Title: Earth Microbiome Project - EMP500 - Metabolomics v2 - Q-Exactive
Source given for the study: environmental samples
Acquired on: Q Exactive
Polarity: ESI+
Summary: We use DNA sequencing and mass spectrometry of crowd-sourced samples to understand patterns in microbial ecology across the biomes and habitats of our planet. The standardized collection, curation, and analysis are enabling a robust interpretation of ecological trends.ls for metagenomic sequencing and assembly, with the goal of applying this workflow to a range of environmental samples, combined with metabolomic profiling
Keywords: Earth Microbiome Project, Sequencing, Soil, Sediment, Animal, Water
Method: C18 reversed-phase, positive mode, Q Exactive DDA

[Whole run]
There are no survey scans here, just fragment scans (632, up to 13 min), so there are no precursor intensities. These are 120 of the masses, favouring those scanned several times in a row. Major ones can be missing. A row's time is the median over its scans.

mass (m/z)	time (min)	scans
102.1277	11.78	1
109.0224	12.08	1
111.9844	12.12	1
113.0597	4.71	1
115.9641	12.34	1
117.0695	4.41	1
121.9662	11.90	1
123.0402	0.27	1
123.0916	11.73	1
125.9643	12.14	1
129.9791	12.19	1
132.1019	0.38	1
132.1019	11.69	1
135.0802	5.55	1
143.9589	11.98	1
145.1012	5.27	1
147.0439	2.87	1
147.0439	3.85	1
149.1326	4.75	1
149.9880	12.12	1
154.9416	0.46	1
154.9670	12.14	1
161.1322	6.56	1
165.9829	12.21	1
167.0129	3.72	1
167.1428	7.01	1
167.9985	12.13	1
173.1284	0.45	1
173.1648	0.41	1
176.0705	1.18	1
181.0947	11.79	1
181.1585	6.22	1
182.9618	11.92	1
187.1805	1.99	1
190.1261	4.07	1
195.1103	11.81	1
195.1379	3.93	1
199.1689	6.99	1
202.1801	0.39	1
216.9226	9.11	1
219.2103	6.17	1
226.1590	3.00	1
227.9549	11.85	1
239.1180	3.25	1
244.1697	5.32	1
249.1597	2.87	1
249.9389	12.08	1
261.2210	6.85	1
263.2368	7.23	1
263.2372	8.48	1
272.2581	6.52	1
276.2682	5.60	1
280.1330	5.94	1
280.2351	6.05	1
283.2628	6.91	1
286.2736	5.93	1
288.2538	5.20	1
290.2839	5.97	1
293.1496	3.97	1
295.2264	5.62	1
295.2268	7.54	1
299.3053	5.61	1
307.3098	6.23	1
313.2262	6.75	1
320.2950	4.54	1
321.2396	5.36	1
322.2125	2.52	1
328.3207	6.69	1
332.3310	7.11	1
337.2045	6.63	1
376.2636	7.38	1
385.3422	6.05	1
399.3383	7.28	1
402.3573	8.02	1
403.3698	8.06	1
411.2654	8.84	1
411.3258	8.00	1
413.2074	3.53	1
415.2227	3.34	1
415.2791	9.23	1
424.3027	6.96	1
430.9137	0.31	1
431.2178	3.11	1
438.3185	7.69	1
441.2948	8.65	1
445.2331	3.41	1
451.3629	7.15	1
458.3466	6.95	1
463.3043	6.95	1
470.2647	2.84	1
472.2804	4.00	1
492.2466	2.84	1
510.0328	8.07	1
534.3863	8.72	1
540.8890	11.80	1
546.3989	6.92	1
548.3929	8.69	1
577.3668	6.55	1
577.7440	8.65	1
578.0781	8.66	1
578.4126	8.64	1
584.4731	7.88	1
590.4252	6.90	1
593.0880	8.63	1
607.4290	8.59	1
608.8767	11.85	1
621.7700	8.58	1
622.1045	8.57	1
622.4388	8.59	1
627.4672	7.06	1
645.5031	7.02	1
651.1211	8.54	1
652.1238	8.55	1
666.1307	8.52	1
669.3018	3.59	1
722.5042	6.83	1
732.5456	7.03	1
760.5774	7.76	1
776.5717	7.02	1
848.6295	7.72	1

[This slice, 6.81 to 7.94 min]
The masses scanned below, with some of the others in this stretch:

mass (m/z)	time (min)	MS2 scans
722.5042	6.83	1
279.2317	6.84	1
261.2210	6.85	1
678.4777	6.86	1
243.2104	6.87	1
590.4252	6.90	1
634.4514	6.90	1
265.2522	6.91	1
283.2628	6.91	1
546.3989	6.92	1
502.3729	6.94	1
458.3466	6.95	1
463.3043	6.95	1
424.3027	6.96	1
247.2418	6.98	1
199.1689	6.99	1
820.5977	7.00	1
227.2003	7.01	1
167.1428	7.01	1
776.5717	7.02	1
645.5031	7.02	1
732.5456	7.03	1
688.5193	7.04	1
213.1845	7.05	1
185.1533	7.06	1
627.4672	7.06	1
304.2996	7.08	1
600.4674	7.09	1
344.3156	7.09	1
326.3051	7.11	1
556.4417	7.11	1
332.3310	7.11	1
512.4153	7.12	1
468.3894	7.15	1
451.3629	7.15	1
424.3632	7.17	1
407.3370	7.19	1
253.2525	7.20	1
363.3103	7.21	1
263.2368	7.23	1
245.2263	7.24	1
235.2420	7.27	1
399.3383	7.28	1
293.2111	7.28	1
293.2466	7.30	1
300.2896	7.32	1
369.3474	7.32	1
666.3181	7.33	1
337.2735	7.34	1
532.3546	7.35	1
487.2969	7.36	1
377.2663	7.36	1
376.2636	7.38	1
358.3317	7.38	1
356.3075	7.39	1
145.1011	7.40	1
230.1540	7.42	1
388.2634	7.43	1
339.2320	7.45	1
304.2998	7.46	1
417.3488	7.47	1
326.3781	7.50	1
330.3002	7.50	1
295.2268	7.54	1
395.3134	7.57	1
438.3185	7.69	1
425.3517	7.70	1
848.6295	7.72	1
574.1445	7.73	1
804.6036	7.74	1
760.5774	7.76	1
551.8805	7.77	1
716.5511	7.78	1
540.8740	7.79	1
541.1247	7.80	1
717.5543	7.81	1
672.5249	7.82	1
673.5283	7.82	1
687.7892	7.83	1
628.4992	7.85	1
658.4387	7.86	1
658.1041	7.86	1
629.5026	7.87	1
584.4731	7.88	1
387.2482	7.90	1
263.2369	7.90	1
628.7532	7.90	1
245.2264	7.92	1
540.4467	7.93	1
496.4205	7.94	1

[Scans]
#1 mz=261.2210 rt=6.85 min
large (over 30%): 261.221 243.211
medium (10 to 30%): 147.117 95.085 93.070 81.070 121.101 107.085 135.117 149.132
Composition C18H29O+; not identified further. Confidence 1.00. Class: Fatty Acyls.
Fragment ions: 81.070 C6H9+ | 93.070 C7H9+ | 95.085 C7H11+ | 107.085 C8H11+ | 121.101 C9H13+ | 135.117 C10H15+ | 147.117 C11H15+ | 149.132 C11H17+ | 243.211 C18H27+ (loss of H2O) | 261.221 C18H29O+ (precursor)

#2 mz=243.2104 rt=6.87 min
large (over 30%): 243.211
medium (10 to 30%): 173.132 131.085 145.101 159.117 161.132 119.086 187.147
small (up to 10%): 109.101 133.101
Composition C18H27+; not identified further. Confidence 1.00.
Fragment ions: 109.101 C8H13+ | 119.086 C9H11+ | 131.085 C10H11+ | 133.101 C10H13+ | 145.101 C11H13+ (loss of C7H14) | 159.117 C12H15+ (loss of C6H12) | 161.132 C12H17+ (loss of C6H10) | 173.132 C13H17+ (loss of C5H10) | 187.147 C14H19+ (loss of C4H8) | 243.211 C18H27+ (precursor)

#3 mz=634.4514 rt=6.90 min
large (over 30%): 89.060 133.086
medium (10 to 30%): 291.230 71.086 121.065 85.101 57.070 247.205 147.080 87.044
Level 2: Nonoxynol-9 | C33H60O10 | [M+NH4]+ | CCCCCCCCCc1ccc(OCCOCCOCCOCCOCCOCCOCCOCCOCCO)cc1. (Benzenoids / Phenol ethers).
Fragment ions: 57.070 C4H9+ | 71.086 C5H11+ | 85.101 C6H13+ | 87.044 C4H7O2+ | 89.060 C4H9O2+ | 121.065 C8H9O+ | 133.086 C6H13O3+ | 147.080 C10H11O+ | 247.205 C17H27O+

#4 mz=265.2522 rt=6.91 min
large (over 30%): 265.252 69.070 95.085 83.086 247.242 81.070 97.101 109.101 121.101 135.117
Composition C18H33O+; not identified further. Confidence 1.00. Class: Fatty Acyls.
Fragment ions: 69.070 C5H9+ | 81.070 C6H9+ | 83.086 C6H11+ | 95.085 C7H11+ | 97.101 C7H13+ | 109.101 C8H13+ | 121.101 C9H13+ | 135.117 C10H15+ | 247.242 C18H31+ (loss of H2O) | 265.252 C18H33O+ (precursor)

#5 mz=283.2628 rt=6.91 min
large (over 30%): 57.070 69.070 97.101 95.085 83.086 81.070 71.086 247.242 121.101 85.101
Ion C18H35O2+, likely [M+H]+ of C18H34O2; structure open. Confidence 0.80.
Fragment ions: 57.070 C4H9+ | 69.070 C5H9+ | 71.086 C5H11+ | 81.070 C6H9+ | 83.086 C6H11+ | 85.101 C6H13+ | 95.085 C7H11+ | 97.101 C7H13+ | 121.101 C9H13+ | 247.242 C18H31+ (loss of 2 H2O)

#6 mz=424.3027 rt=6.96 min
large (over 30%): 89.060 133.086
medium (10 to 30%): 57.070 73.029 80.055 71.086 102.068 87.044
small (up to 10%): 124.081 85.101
Fragments with one fitting formula: 133.086 C6H13O3+, 89.060 C4H9O2+, 87.044 C4H7O2+, 85.101 C6H13+, 73.029 C3H5O2+, 71.086 C5H11+, 57.070 C4H9+. Formula: undetermined. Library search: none.

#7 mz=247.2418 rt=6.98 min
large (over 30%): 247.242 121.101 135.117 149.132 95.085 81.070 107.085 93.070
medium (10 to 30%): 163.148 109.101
Comes out with scan 5, and the two masses fit one molecule, C18H34O2, as [M+H]+ there and [M+H-2H2O]+ here. That would make the ion C18H31+.
Fragment ions: 81.070 C6H9+ | 93.070 C7H9+ | 95.085 C7H11+ | 107.085 C8H11+ | 109.101 C8H13+ | 121.101 C9H13+ | 135.117 C10H15+ | 149.132 C11H17+ (loss of C7H14) | 163.148 C12H19+ (loss of C6H12) | 247.242 C18H31+ (precursor)

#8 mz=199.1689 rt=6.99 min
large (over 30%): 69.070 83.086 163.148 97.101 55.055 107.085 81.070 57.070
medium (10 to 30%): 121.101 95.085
Composition C12H23O2+; not identified further. Confidence 1.00.
Fragment ions: 55.055 C4H7+ | 57.070 C4H9+ | 69.070 C5H9+ | 81.070 C6H9+ | 83.086 C6H11+ | 95.085 C7H11+ | 97.101 C7H13+ | 107.085 C8H11+ | 121.101 C9H13+ | 163.148 C12H19+ (loss of 2 H2O)

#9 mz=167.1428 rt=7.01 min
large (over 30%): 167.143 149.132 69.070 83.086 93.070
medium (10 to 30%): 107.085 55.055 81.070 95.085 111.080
Composition C11H19O+; not identified further. Confidence 1.00.
Fragment ions: 55.055 C4H7+ | 69.070 C5H9+ (loss of C6H10O) | 81.070 C6H9+ (loss of C5H10O) | 83.086 C6H11+ (loss of C5H8O) | 93.070 C7H9+ (loss of C4H10O) | 95.085 C7H11+ (loss of C4H8O) | 107.085 C8H11+ (loss of C3H8O) | 111.080 C7H11O+ (loss of C4H8) | 149.132 C11H17+ (loss of H2O) | 167.143 C11H19O+ (precursor)

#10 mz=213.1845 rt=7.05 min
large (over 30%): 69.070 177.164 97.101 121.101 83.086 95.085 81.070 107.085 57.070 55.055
Composition C13H25O2+; not identified further. Confidence 1.00.
Fragment ions: 55.055 C4H7+ | 57.070 C4H9+ | 69.070 C5H9+ | 81.070 C6H9+ | 83.086 C6H11+ | 95.085 C7H11+ | 97.101 C7H13+ | 107.085 C8H11+ | 177.164 C13H21+ (loss of 2 H2O)
Structure candidates, most likely first: 13-Hydroxytridecanoic acid, O=C(O)CCCCCCCCCCCCO as [M+H-H2O]+: 0.04 | delta-Tridecalactone, CCCCCCCCC1CCCC(=O)O1 as [M+H]+: 0.04 | 8-hydroxytridecanoic acid, CCCCCC(O)CCCCCCC(=O)O as [M+H-H2O]+: 0.03 | not listed: 0.89

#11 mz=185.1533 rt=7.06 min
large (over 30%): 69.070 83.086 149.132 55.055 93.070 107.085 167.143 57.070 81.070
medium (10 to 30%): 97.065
Likely delta-Undecalactone, CCCCCCC1CCCC(=O)O1 or a close isomer (C11H20O2, [M+H]+). Confidence 0.80.
Fragment ions: 55.055 C4H7+ | 57.070 C4H9+ | 69.070 C5H9+ | 81.070 C6H9+ | 83.086 C6H11+ | 93.070 C7H9+ | 97.065 C6H9O+ (loss of C5H12O) | 107.085 C8H11+ | 149.132 C11H17+ (loss of 2 H2O) | 167.143 C11H19O+ (loss of H2O)
Structure candidates, most likely first: delta-Undecalactone, CCCCCCC1CCCC(=O)O1 as [M+H]+: 0.25 | 11-hydroxyundecanoic acid, O=C(O)CCCCCCCCCCO as [M+H-H2O]+: 0.06 | CCCCCCC1(C)CCC(=O)O1 as [M+H]+: 0.04 | not listed: 0.65

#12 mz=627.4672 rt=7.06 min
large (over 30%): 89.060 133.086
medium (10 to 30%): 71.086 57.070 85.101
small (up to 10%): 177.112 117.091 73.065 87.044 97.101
Tentatively CCCCCCCCCCCCOCCOCCOCCOCCOCCOCCOCCOCCOCCOCCO or a related isomer (C32H66O11, [M+H]+). Confidence 0.54. Class: Organooxygen compounds.
Fragment ions: 57.070 C4H9+ | 71.086 C5H11+ | 73.065 C4H9O+ | 85.101 C6H13+ | 87.044 C4H7O2+ | 89.060 C4H9O2+ | 117.091 C6H13O2+ | 133.086 C6H13O3+ | 177.112 C8H17O4+

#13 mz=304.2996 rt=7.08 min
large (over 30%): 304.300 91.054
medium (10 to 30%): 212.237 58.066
Composition C21H38N+; not identified further. Confidence 1.00. Class: Benzene and substituted derivatives.
Fragment ions: 58.066 C3H8N+ | 91.054 C7H7+ | 212.237 C14H30N+ (loss of C7H8) | 304.300 C21H38N+ (precursor)

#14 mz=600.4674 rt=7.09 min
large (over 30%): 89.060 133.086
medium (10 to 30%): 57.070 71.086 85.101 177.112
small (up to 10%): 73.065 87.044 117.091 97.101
Neutral formula C30H62O10 ([M+NH4]+); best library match Polidocanol, SMILES CCCCCCCCCCCCOCCOCCOCCOCCOCCOCCOCCOCCOCCO. The spectrum does not place double bonds or branches. Class: Organic oxygen compounds / Organooxygen compounds.
Fragment ions: 57.070 C4H9+ | 71.086 C5H11+ | 73.065 C4H9O+ | 85.101 C6H13+ | 87.044 C4H7O2+ | 89.060 C4H9O2+ | 97.101 C7H13+ | 117.091 C6H13O2+ | 133.086 C6H13O3+ | 177.112 C8H17O4+

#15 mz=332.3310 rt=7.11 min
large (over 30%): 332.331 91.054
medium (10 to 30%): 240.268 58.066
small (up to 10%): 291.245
[M]+ of C23H42N: Benzyl-dimethyl-tetradecylammonium, CCCCCCCCCCCCCC[N+](C)(C)Cc1ccccc1, or an isomer much like it. Confidence 0.97. Class: Benzene and substituted derivatives.
Fragment ions: 58.066 C3H8N+ | 91.054 C7H7+ | 240.268 C16H34N+ (loss of C7H8) | 332.331 C23H42N+ (precursor)

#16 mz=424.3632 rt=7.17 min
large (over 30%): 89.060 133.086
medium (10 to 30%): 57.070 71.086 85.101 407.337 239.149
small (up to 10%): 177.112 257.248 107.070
Tentatively Laureth-5, CCCCCCCCCCCCOCCOCCOCCOCCOCCO or a related isomer (C22H46O6, [M+NH4]+). Confidence 0.69. Class: Organooxygen compounds.
Fragment ions: 57.070 C4H9+ | 71.086 C5H11+ | 85.101 C6H13+ | 107.070 C4H11O3+ | 239.149 C10H23O6+ | 407.337 C22H47O6+ (loss of NH3)

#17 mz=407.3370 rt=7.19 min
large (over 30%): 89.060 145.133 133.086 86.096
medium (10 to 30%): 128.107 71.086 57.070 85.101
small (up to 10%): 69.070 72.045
Appears at about the same time as scan 16, and the two masses fit one molecule, C22H46O6, as [M+NH4]+ there and [M+H]+ here. From this scan alone: Fragments with one fitting formula: 145.133 C7H17N2O+, 133.086 C6H13O3+, 128.107 C7H14NO+, 89.060 C4H9O2+, 86.096 C5H12N+, 85.101 C6H13+, 72.045 C3H6NO+, 71.086 C5H11+, 69.070 C5H9+, 57.070 C4H9+. Formula: undetermined. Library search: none.

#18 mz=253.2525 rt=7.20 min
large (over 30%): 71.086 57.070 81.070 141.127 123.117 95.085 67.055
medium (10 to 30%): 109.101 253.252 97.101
Composition C17H33O+; not identified further. Confidence 1.00. Class: Fatty Acyls.
Fragment ions: 57.070 C4H9+ | 67.055 C5H7+ | 71.086 C5H11+ | 81.070 C6H9+ | 95.085 C7H11+ | 97.101 C7H13+ | 109.101 C8H13+ | 123.117 C9H15+ | 141.127 C9H17O+ | 253.252 C17H33O+ (precursor)

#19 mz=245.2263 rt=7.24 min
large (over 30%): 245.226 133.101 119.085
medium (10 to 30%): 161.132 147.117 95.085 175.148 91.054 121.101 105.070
Composition C18H29+; not identified further. Confidence 1.00.
Fragment ions: 91.054 C7H7+ | 95.085 C7H11+ | 105.070 C8H9+ | 119.085 C9H11+ | 121.101 C9H13+ | 133.101 C10H13+ | 147.117 C11H15+ (loss of C7H14) | 161.132 C12H17+ (loss of C6H12) | 175.148 C13H19+ (loss of C5H10) | 245.226 C18H29+ (precursor)

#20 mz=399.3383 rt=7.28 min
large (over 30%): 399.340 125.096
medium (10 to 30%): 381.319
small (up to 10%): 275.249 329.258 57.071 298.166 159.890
Tentative composition C24H48O2P+. Another ion of the same compound would help confirm this.

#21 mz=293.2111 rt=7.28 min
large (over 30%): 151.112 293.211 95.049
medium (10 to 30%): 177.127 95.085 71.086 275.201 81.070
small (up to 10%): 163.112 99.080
Composition C18H29O3+; not identified further. Confidence 1.00.
Fragment ions: 71.086 C5H11+ | 81.070 C6H9+ | 95.049 C6H7O+ | 95.085 C7H11+ | 99.080 C6H11O+ | 151.112 C10H15O+ | 163.112 C11H15O+ | 177.127 C12H17O+ | 275.201 C18H27O2+ (loss of H2O) | 293.211 C18H29O3+ (precursor)

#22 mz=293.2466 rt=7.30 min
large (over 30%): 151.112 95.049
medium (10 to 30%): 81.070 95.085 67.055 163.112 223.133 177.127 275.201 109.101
Composition C19H33O2+; not identified further. Confidence 0.91.
Fragment ions: 67.055 C5H7+ | 81.070 C6H9+ | 95.049 C6H7O+ | 95.085 C7H11+ | 109.101 C8H13+ | 151.112 C10H15O+ | 163.112 C11H15O+ | 177.127 C12H17O+

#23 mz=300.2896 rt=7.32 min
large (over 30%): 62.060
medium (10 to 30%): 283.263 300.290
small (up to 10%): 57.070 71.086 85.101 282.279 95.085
[M+H]+ of Palmitoylethanolamide (C18H37NO2); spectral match. CCCCCCCCCCCCCCCC(=O)NCCO Chain isomers are possible. (Carboximidic acids and derivatives).
Fragment ions: 57.070 C4H9+ | 62.060 C2H8NO+ | 71.086 C5H11+ | 85.101 C6H13+ | 95.085 C7H11+ | 282.279 C18H36NO+ (loss of H2O) | 283.263 C18H35O2+ (loss of NH3) | 300.290 C18H38NO2+ (precursor)

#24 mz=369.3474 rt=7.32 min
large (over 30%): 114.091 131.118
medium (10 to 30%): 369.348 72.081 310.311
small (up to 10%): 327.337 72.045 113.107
Tentatively CCCCCCCCCCCCCCCC(=O)NCCCCNC(C)=O or a related isomer (C22H44N2O2, [M+H]+). The candidate was generated in silico. Confidence 0.79. Class: Carboximidic acids and derivatives.
Fragment ions: 72.045 C3H6NO+ | 72.081 C4H10N+ | 113.107 C6H13N2+ | 114.091 C6H12NO+ | 131.118 C6H15N2O+ | 310.311 C20H40NO+ (loss of C2H5NO) | 327.337 C20H43N2O+ (loss of C2H2O) | 369.348 C22H45N2O2+ (precursor)

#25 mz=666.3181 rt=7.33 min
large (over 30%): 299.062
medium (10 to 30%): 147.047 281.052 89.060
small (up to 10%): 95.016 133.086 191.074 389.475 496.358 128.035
Fragments with one fitting formula: 133.086 C6H13O3+, 89.060 C4H9O2+. Formula: undetermined. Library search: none.

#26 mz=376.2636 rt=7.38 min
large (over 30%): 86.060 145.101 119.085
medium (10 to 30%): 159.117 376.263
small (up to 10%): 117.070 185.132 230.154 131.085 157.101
Tentative composition C26H34NO+. Confidence 0.58.
Fragment ions: 86.060 C4H8NO+ | 117.070 C9H9+ | 119.085 C9H11+ | 131.085 C10H11+ | 145.101 C11H13+ | 159.117 C12H15+ | 185.132 C14H17+ | 230.154 C15H20NO+ | 376.263 C26H34NO+ (precursor)

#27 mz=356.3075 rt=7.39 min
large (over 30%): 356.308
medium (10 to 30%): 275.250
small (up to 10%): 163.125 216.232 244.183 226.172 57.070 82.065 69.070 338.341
Fragments with one fitting formula: 82.065 C5H8N+, 69.070 C5H9+, 57.070 C4H9+. Formula: undetermined. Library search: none.

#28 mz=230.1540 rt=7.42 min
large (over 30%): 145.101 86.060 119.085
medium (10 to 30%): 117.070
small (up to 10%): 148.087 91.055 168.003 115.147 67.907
Composition C15H20NO+; not identified further. Confidence 0.99.
Fragment ions: 86.060 C4H8NO+ | 117.070 C9H9+ | 119.085 C9H11+ | 145.101 C11H13+ (loss of C4H7NO)

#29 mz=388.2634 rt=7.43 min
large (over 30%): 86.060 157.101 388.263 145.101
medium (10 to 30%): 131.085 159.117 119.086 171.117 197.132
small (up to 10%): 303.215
Composition C27H34NO+; not identified further. Confidence 0.96.
Fragment ions: 86.060 C4H8NO+ | 119.086 C9H11+ | 131.085 C10H11+ | 145.101 C11H13+ | 157.101 C12H13+ | 159.117 C12H15+ | 171.117 C13H15+ | 197.132 C15H17+ | 388.263 C27H34NO+ (precursor)

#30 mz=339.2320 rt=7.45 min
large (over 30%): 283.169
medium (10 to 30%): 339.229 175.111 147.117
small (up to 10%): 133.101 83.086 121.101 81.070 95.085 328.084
Composition C23H31O2+; not identified further. Confidence 0.92.
Fragment ions: 81.070 C6H9+ | 83.086 C6H11+ | 95.085 C7H11+ | 121.101 C9H13+ | 133.101 C10H13+ | 147.117 C11H15+ | 175.111 C12H15O+ | 283.169 C19H23O2+ (loss of C4H8) | 339.229 C23H31O2+ (precursor)

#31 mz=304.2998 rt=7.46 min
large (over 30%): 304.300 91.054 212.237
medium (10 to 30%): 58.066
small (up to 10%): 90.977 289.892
Composition C21H38N+; not identified further. Confidence 1.00. Class: Benzene and substituted derivatives.
Fragment ions: 58.066 C3H8N+ | 91.054 C7H7+ | 212.237 C14H30N+ (loss of C7H8) | 304.300 C21H38N+ (precursor)

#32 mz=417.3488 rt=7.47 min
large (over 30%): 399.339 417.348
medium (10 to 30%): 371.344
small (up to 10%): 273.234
Ion C24H50O3P+, likely [M+H]+ of C24H49O3P; structure open. Confidence 0.80. Class: Fatty Acyls.
Structure candidates for C24H49O3P [M+H]+, most likely first: CCCCCCCCP(=O)(CCCCCCCC)CCCCCCCC(=O)O (in silico): 0.14 | not listed: 0.86

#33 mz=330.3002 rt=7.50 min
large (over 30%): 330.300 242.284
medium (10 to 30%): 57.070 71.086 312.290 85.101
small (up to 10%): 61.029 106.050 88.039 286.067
Tentatively N-hexadecyl-2,3-dihydroxypropanamide, CCCCCCCCCCCCCCCCNC(=O)C(O)CO or a related isomer (C19H39NO3, [M+H]+). Confidence 0.65.
Fragment ions: 57.070 C4H9+ | 61.029 C2H5O2+ | 71.086 C5H11+ | 85.101 C6H13+ | 88.039 C3H6NO2+ | 106.050 C3H8NO3+ | 242.284 C16H36N+ (loss of C3H4O3) | 312.290 C19H38NO2+ (loss of H2O) | 330.300 C19H40NO3+ (precursor)

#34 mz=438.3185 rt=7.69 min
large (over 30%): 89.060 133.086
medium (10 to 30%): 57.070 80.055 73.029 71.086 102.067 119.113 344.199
Fragments with one fitting formula: 133.086 C6H13O3+, 89.060 C4H9O2+, 73.029 C3H5O2+, 71.086 C5H11+, 57.070 C4H9+. Candidate ion formulas, none certain: C23H45NNaO5+ 0.09. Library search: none.

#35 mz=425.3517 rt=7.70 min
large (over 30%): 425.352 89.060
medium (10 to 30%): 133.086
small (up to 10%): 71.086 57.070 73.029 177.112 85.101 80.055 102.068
Fragments with one fitting formula: 133.086 C6H13O3+, 89.060 C4H9O2+, 85.101 C6H13+, 73.029 C3H5O2+, 71.086 C5H11+, 57.070 C4H9+. Formula: undetermined. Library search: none.

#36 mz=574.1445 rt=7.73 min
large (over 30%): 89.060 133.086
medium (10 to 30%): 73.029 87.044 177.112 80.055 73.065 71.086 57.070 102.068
Fragments with one fitting formula: 133.086 C6H13O3+, 89.060 C4H9O2+, 87.044 C4H7O2+, 73.065 C4H9O+, 73.029 C3H5O2+, 71.086 C5H11+, 57.070 C4H9+. Formula: undetermined. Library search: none.

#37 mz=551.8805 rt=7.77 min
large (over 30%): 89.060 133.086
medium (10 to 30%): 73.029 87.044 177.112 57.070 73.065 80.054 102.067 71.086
Fragments with one fitting formula: 133.086 C6H13O3+, 89.060 C4H9O2+, 87.044 C4H7O2+, 73.065 C4H9O+, 73.029 C3H5O2+, 71.086 C5H11+, 57.070 C4H9+. Formula: undetermined. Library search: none.

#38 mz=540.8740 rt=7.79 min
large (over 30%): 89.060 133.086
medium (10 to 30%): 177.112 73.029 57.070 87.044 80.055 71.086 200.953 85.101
Fragments with one fitting formula: 133.086 C6H13O3+, 89.060 C4H9O2+, 87.044 C4H7O2+, 85.101 C6H13+, 73.029 C3H5O2+, 71.086 C5H11+, 57.070 C4H9+. Formula: undetermined. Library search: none.

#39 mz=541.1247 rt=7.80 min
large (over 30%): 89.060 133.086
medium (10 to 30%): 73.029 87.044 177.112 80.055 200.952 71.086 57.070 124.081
Candidate ion formulas, none certain: C16H29O20+ 0.51. The first would be C16H28O20 as [M+H]+. If C16H29O20+: fragment formulas: 177.112 C8H17O4+, 133.086 C6H13O3+, 89.060 C4H9O2+, 87.044 C4H7O2+, 73.029 C3H5O2+, 71.086 C5H11+, 57.070 C4H9+. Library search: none.

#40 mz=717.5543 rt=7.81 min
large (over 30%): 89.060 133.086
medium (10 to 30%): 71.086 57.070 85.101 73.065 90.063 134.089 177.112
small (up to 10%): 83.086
Ion C36H78NO12+, likely [M+NH4]+ of C36H74O12; structure open. Confidence 0.89. Class: Organooxygen compounds. The selected precursor is its M+1 isotope peak.

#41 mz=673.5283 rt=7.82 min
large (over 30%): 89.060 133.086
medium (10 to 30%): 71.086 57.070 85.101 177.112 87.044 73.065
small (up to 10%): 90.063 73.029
Tentatively CCCCCCCCCCCCCCOCCOCCOCCOCCOCCOCCOCCOCCOCCOCCO or a related isomer (C34H70O11, [M+NH4]+). Confidence 0.52. Class: Organooxygen compounds. The selected precursor is its M+1 isotope peak.

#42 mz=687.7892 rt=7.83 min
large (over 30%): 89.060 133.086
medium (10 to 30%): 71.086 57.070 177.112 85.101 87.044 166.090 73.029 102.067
Fragments with one fitting formula: 133.086 C6H13O3+, 89.060 C4H9O2+, 87.044 C4H7O2+, 85.101 C6H13+, 73.029 C3H5O2+, 71.086 C5H11+, 57.070 C4H9+. Formula: undetermined. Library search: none.

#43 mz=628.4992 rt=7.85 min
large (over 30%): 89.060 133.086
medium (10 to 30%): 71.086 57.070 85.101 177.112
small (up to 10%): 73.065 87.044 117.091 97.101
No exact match. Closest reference: Polidocanol, CCCCCCCCCCCCOCCOCCOCCOCCOCCOCCOCCOCCOCCO ([M+NH4]+ 600.4681), shifted by +28.0313 (+C2H4). Ion C32H70NO10+, neutral C32H66O10. Likely change: C2H4 more (chain two carbons longer, or two methyls).
Fragment ions: 57.070 C4H9+ | 71.086 C5H11+ | 73.065 C4H9O+ | 85.101 C6H13+ | 87.044 C4H7O2+ | 89.060 C4H9O2+ | 97.101 C7H13+ | 117.091 C6H13O2+ | 133.086 C6H13O3+ | 177.112 C8H17O4+

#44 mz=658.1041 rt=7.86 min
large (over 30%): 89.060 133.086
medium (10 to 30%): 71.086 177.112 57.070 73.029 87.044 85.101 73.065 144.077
Fragments with one fitting formula: 144.077 C5H10N3O2+, 133.086 C6H13O3+, 89.060 C4H9O2+, 87.044 C4H7O2+, 85.101 C6H13+, 73.065 C4H9O+, 73.029 C3H5O2+, 71.086 C5H11+, 57.070 C4H9+. Formula: undetermined. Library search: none.

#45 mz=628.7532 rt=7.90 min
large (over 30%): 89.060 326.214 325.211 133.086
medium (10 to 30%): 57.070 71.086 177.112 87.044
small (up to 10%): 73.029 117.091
Fragments with one fitting formula: 133.086 C6H13O3+, 117.091 C6H13O2+, 89.060 C4H9O2+, 87.044 C4H7O2+, 73.029 C3H5O2+, 71.086 C5H11+, 57.070 C4H9+. Formula: undetermined. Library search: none.

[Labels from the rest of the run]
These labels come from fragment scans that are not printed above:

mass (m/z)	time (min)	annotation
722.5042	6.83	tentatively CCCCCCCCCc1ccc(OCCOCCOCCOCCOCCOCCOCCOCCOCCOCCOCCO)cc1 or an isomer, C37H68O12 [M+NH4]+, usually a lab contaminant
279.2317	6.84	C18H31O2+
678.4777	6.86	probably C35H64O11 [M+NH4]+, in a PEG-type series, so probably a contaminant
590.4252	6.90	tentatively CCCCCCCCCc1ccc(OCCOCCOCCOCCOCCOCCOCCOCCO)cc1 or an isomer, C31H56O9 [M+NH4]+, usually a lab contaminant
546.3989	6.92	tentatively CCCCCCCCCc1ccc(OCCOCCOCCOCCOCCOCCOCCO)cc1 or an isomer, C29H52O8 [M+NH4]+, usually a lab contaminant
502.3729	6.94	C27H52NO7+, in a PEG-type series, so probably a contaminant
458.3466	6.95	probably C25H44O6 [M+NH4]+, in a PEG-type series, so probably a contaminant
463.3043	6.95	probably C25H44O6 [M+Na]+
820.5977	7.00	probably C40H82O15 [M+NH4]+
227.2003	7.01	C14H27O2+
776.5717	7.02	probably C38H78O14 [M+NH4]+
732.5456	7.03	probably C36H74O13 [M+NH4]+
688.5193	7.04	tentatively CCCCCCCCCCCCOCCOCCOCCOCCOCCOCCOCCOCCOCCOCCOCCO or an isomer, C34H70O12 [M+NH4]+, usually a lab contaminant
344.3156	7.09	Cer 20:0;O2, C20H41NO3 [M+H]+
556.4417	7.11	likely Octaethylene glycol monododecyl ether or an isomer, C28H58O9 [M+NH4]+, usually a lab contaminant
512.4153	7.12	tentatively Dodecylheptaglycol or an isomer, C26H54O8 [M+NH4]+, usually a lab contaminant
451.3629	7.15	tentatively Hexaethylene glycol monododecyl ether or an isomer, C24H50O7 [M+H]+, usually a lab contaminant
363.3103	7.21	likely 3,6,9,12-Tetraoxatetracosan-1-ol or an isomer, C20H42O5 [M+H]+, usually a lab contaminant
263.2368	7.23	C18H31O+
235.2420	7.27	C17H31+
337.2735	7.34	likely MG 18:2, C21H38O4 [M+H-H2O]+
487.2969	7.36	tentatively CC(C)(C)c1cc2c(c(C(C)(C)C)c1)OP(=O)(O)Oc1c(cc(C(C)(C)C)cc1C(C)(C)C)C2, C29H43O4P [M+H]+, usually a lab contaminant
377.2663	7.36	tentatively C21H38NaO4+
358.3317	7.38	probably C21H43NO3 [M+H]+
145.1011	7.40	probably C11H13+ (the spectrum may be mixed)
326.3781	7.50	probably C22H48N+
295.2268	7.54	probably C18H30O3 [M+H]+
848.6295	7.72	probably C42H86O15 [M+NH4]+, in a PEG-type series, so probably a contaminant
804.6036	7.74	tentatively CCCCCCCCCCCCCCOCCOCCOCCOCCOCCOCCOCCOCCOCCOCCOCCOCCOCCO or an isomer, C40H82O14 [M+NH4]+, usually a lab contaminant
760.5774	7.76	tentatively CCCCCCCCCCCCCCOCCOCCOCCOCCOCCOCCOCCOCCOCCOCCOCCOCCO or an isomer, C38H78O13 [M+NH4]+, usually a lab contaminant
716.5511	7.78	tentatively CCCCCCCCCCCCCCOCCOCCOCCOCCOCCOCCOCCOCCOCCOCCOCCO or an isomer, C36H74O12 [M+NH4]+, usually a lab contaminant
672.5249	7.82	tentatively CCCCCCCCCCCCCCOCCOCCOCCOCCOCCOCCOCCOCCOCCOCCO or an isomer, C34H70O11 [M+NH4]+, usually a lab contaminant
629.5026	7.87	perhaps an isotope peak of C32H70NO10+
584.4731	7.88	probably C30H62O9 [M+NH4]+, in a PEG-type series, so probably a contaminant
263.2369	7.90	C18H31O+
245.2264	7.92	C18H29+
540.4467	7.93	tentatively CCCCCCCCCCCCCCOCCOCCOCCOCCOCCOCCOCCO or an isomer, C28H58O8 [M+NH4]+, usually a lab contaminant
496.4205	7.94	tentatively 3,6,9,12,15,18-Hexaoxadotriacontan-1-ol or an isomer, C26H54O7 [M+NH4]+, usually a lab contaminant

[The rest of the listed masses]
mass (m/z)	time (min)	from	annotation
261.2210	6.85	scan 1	C18H29O+
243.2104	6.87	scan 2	C18H27+
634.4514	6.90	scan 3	putatively Nonoxynol-9, C33H60O10 [M+NH4]+, usually a lab contaminant
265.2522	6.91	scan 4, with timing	probably [M+H-H2O]+ of the molecule that gives 283.2628 (C18H34O2)
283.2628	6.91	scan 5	probably C18H34O2 [M+H]+
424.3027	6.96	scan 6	unknown
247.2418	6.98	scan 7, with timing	probably [M+H-2H2O]+ of the molecule that gives 283.2628 (C18H34O2)
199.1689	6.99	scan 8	C12H23O2+
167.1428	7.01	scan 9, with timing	probably [M+H-H2O]+ of the molecule that gives 185.1533 (likely delta-Undecalactone or an isomer)
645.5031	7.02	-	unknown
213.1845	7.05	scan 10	C13H25O2+
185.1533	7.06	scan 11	likely delta-Undecalactone or an isomer, C11H20O2 [M+H]+
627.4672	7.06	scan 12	tentatively CCCCCCCCCCCCOCCOCCOCCOCCOCCOCCOCCOCCOCCOCCO or an isomer, C32H66O11 [M+H]+, usually a lab contaminant
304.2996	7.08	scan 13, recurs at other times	C21H38N+ (perhaps background, or a peak's tail)
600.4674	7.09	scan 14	putatively Polidocanol or an isomer, C30H62O10 [M+NH4]+, usually a lab contaminant
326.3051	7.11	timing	probably [M+H-H2O]+ of the molecule that gives 344.3156 (Cer 20:0;O2)
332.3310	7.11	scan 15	Benzyl-dimethyl-tetradecylammonium or an isomer, C23H42N [M]+, usually a lab contaminant
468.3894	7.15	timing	probably [M+NH4]+ of the molecule that gives 451.3629 (tentatively Hexaethylene glycol monododecyl ether or an isomer), usually a lab contaminant
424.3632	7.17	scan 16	tentatively Laureth-5 or an isomer, C22H46O6 [M+NH4]+, usually a lab contaminant
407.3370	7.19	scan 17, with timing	probably [M+H]+ of the molecule that gives 424.3632 (tentatively Laureth-5 or an isomer), usually a lab contaminant
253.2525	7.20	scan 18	C17H33O+
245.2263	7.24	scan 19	C18H29+
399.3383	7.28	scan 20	tentatively C24H48O2P+
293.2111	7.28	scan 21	C18H29O3+
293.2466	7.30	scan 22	C19H33O2+
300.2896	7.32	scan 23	putatively Palmitoylethanolamide or an isomer, C18H37NO2 [M+H]+
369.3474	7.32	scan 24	tentatively CCCCCCCCCCCCCCCC(=O)NCCCCNC(C)=O or an isomer, C22H44N2O2 [M+H]+
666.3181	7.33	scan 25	unknown
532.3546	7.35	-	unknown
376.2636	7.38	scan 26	tentatively C26H34NO+
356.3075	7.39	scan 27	unknown
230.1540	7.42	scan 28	C15H20NO+
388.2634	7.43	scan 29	C27H34NO+
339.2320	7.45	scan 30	C23H31O2+
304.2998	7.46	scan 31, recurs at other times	C21H38N+ (perhaps background, or a peak's tail)
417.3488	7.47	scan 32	probably C24H49O3P [M+H]+
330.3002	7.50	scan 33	tentatively N-hexadecyl-2,3-dihydroxypropanamide or an isomer, C19H39NO3 [M+H]+
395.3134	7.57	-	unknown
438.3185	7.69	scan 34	unknown
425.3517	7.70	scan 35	unknown
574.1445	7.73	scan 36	unknown
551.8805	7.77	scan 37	unknown
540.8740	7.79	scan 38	unknown
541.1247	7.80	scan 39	unknown
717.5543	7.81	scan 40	perhaps an isotope peak of C36H78NO12+
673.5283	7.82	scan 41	perhaps an isotope peak of C34H74NO11+
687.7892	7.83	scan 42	unknown
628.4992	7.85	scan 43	probably C32H66O10 [M+NH4]+, in a PEG-type series, so probably a contaminant
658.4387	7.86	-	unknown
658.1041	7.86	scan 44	unknown
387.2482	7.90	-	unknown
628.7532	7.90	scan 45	unknown

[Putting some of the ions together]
- At 6.91 min, 3 masses probably come from one molecule, C18H34O2: 283.2628 [M+H]+, 265.2522 [M+H-H2O]+ and 247.2418 [M+H-2H2O]+.
- At 7.06 min, 2 masses probably come from one molecule, likely delta-Undecalactone or an isomer (C11H20O2): 185.1533 [M+H]+ and 167.1428 [M+H-H2O]+.
- At 7.09 min, 2 masses probably come from one molecule, Cer 20:0;O2 (C20H41NO3): 344.3156 [M+H]+ and 326.3051 [M+H-H2O]+.
- At 7.15 min, 2 masses probably come from one molecule, tentatively Hexaethylene glycol monododecyl ether or an isomer (C24H50O7), usually a lab contaminant: 451.3629 [M+H]+ and 468.3894 [M+NH4]+.
- At 7.17 min, 2 masses probably come from one molecule, tentatively Laureth-5 or an isomer (C22H46O6), usually a lab contaminant: 424.3632 [M+NH4]+ and 407.3370 [M+H]+.